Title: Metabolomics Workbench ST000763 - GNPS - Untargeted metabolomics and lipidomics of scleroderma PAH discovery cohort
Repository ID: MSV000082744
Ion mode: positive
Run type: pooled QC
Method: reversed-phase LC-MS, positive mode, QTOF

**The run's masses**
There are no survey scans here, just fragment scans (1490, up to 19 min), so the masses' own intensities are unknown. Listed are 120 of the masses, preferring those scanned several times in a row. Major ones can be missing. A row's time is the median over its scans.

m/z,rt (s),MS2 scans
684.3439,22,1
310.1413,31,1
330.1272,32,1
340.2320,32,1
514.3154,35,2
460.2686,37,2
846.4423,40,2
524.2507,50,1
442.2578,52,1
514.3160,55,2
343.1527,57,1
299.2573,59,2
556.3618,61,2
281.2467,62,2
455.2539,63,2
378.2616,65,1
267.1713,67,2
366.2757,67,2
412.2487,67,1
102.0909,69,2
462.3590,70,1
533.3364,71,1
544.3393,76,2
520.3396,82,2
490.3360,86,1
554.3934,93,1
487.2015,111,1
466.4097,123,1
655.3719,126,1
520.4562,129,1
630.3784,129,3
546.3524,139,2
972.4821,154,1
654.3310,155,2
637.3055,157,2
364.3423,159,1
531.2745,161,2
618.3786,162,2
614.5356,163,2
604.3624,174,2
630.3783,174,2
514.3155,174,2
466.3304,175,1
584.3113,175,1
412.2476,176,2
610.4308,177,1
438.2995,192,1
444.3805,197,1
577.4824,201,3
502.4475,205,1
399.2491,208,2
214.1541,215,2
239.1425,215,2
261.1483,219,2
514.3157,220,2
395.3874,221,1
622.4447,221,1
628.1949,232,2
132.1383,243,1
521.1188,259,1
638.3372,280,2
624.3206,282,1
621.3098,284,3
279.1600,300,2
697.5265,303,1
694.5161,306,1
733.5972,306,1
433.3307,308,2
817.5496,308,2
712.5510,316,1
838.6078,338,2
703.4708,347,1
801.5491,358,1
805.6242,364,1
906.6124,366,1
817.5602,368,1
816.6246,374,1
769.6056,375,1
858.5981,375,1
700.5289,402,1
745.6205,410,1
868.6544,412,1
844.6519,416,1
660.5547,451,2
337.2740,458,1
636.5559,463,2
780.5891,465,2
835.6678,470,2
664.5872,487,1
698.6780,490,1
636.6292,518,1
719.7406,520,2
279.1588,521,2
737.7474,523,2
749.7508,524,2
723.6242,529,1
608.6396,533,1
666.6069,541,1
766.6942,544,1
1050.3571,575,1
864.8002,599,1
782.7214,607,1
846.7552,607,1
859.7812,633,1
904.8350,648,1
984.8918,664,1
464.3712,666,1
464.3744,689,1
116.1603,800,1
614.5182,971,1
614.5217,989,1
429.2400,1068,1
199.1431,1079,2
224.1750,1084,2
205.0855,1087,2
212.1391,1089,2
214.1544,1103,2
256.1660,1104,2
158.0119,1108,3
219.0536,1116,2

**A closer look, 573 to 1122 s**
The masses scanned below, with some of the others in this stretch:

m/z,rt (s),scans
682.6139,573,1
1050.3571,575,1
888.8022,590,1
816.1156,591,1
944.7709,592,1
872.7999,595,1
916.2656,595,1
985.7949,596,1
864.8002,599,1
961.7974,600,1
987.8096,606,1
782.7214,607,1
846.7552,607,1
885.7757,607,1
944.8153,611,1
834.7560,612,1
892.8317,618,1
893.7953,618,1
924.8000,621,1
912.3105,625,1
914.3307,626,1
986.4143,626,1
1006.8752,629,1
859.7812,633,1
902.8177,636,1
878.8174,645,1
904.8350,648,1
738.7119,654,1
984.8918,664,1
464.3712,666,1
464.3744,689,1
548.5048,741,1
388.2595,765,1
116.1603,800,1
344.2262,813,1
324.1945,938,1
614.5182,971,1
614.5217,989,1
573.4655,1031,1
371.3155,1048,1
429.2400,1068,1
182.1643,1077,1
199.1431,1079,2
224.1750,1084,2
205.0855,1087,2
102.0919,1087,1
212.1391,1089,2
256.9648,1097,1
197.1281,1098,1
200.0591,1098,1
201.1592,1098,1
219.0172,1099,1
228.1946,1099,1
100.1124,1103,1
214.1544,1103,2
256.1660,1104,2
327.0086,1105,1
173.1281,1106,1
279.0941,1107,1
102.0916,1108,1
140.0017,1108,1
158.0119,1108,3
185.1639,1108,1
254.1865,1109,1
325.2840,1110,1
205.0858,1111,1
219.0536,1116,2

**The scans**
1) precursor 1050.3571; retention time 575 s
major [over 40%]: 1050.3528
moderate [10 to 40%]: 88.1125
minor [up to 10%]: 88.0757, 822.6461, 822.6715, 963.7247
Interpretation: By mass alone: 88.1125 C5H14N+, 88.0757 C4H10NO+. Formula: undetermined. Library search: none.

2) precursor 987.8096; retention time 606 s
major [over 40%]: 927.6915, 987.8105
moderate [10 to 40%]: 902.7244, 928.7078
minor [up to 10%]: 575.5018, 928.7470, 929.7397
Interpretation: Composition C63H107N2O6+; not identified further. This ion alone may not settle the call.

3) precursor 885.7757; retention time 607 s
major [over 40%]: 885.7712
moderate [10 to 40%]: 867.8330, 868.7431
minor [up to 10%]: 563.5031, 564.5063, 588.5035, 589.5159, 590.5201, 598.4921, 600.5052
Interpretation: Best ion formula, uncertain: C56H102NO6+. What was isolated is the M+1 isotope of that ion.

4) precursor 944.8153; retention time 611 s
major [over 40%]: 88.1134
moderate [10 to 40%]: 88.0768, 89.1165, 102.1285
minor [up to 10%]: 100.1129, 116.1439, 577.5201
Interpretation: By mass alone: 102.1285 C6H16N+, 100.1129 C6H14N+, 88.0768 C4H10NO+. Formula: undetermined. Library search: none.

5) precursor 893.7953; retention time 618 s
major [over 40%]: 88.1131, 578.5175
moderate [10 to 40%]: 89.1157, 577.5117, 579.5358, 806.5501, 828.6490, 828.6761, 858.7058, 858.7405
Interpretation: By mass alone: 88.1131 C5H14N+. Formula: undetermined. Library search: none.

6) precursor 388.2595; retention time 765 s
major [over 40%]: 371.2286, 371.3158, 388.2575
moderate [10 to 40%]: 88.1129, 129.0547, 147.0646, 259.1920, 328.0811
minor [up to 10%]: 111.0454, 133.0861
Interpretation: By mass alone: 88.1129 C5H14N+. Formula: undetermined. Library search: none.

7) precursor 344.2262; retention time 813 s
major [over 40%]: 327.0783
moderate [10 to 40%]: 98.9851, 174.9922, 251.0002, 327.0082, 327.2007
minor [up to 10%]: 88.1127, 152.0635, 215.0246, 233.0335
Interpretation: Best ion formula, uncertain: C14H34NO8+. The call may need more than this one scan. Much of the strong signal is not assigned to this ion.

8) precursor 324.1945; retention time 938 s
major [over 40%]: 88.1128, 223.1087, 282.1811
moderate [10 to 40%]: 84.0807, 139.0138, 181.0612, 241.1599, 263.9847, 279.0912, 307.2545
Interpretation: By mass alone: 88.1128 C5H14N+, 84.0807 C5H10N+. Commonly read as 84.0807 (lysine or pipecolate immonium), though other structures fit. Formula: undetermined. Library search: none.

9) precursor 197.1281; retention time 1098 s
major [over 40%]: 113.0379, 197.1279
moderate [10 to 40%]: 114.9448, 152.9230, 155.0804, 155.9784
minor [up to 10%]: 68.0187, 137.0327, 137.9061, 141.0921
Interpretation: Best ion formula, uncertain: C10H17N2O2+. A better scan would help confirm this.

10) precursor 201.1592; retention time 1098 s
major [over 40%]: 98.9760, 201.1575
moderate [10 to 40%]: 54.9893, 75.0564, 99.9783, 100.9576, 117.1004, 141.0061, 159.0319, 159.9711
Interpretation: By mass alone: 75.0564 C2H7N2O+. Formula: undetermined. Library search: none.

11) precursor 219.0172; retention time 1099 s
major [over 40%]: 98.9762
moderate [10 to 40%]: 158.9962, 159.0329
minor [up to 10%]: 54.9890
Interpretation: Likely metal adduct ion.

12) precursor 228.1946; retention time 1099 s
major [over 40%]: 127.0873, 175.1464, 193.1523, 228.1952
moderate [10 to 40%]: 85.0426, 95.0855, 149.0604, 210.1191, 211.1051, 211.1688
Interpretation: Composition C13H26NO2+; not identified further. A better scan would help confirm this.

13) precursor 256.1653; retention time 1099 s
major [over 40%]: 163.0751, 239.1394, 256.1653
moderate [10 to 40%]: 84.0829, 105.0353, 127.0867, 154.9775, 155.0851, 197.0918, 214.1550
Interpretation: Precursor loses NH3 to 239.1394, C2H2O to 214.1550, C3H9N to 197.0918. Formula candidates: C12H22N3O3+, score 0.96. Top candidate: [M+H]+ of C12H21N3O3. If C12H22N3O3+: peaks explained: 239.1394 C12H19N2O3+, 214.1550 C10H20N3O2+, 197.0918 C9H13N2O3+, 163.0751 C10H11O2+, 127.0867 C6H11N2O+. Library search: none.

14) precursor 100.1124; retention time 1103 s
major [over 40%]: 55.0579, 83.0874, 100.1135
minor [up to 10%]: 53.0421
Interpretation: Composition C6H14N+; not identified further.

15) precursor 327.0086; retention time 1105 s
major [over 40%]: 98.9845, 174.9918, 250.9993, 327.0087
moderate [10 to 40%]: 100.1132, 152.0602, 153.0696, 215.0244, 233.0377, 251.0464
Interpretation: Likely formula C9H18Cl3O4P ([M+H]+, ion C9H19Cl3O4P+).

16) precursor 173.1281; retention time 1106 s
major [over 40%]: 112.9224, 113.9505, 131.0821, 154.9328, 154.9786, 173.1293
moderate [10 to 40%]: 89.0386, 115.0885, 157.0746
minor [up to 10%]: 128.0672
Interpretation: Precursor loses C3H6 to 131.0821. Formula: undetermined. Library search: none.

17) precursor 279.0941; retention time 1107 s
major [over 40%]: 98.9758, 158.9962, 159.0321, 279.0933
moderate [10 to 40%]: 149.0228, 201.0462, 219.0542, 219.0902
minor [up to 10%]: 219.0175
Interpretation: Likely metal adduct ion.

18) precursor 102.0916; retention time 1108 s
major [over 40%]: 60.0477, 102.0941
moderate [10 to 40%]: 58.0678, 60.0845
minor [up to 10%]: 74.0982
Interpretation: Best ion formula, uncertain: C5H12NO+.

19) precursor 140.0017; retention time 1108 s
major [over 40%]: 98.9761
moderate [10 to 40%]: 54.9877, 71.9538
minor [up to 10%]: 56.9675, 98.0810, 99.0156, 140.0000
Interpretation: Likely inorganic or metal-containing ion.

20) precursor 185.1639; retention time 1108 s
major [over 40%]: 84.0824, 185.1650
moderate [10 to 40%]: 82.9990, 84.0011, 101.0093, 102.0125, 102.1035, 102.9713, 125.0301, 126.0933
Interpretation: Best ion formula, uncertain: C10H21N2O+. A better scan would help confirm this. Much of the strong signal is not assigned to this ion.

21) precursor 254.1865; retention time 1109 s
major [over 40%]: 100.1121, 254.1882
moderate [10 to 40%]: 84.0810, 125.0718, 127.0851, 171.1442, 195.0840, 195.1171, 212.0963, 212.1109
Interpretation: Best ion formula, uncertain: C13H24N3O2+.

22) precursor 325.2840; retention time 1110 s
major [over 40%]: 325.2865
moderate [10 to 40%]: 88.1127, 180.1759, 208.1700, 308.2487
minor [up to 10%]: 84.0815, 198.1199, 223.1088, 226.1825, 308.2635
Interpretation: Best ion formula, uncertain: C19H37N2O2+. A better scan would help confirm this.

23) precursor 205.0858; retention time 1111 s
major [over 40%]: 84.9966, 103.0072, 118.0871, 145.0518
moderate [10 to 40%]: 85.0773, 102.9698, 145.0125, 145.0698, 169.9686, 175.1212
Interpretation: Probably not a sample metabolite as such: calcium adduct ion, CaC6H17N2O3+. A better scan would help confirm this.

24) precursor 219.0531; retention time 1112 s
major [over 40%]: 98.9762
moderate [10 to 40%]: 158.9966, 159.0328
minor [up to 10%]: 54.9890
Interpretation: Likely metal adduct ion.

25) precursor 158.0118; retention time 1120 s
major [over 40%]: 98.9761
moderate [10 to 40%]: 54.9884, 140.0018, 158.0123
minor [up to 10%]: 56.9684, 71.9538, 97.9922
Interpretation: Likely inorganic or metal-containing ion.

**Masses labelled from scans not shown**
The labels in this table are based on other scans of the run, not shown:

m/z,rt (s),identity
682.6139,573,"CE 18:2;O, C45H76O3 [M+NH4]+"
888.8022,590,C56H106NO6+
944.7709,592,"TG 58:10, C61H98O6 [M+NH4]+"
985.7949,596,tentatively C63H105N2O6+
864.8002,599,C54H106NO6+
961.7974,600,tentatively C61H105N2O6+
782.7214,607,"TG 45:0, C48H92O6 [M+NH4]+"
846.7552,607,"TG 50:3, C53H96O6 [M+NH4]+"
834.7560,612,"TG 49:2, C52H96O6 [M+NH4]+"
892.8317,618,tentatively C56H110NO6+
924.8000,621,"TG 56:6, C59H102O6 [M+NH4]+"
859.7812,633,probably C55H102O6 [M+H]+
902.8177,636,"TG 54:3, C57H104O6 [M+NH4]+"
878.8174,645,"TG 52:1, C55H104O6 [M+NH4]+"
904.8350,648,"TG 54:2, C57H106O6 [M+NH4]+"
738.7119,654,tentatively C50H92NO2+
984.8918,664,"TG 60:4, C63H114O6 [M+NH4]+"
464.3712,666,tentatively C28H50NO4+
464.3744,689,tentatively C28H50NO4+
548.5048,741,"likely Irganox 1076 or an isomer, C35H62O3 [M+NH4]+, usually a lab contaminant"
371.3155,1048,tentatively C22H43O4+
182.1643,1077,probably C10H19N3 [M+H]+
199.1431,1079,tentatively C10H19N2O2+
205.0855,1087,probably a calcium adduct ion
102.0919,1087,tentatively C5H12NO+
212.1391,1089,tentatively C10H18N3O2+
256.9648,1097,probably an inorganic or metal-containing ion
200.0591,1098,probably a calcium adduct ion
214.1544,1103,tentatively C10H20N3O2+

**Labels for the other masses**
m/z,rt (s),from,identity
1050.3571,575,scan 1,no label
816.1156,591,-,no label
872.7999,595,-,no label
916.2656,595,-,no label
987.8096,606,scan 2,probably C63H107N2O6+
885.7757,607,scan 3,perhaps an isotope peak of C56H102NO6+
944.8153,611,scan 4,no label
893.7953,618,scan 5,no label
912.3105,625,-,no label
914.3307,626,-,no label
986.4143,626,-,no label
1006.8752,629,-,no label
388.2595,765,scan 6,no label
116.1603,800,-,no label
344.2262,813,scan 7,tentatively C14H34NO8+ (the spectrum may be mixed)
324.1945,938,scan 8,no label
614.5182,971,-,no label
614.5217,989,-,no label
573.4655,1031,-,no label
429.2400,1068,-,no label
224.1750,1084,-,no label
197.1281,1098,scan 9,tentatively C10H17N2O2+
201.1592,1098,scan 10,no label
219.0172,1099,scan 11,probably a metal adduct ion
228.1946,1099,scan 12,probably C13H26NO2+
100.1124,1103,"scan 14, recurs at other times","probably C6H14N+ (perhaps background, or a peak's tail)"
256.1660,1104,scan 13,no label
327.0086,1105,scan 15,probably C9H18Cl3O4P [M+H]+
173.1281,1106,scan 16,no label
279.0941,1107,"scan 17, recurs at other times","probably a metal adduct ion (perhaps background, or a peak's tail)"
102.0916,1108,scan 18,tentatively C5H12NO+
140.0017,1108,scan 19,probably an inorganic or metal-containing ion
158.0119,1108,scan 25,probably an inorganic or metal-containing ion
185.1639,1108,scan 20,tentatively C10H21N2O+ (the spectrum may be mixed)
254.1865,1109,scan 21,tentatively C13H24N3O2+
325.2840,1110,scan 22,tentatively C19H37N2O2+
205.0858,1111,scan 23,probably a calcium adduct ion
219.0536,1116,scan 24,probably a metal adduct ion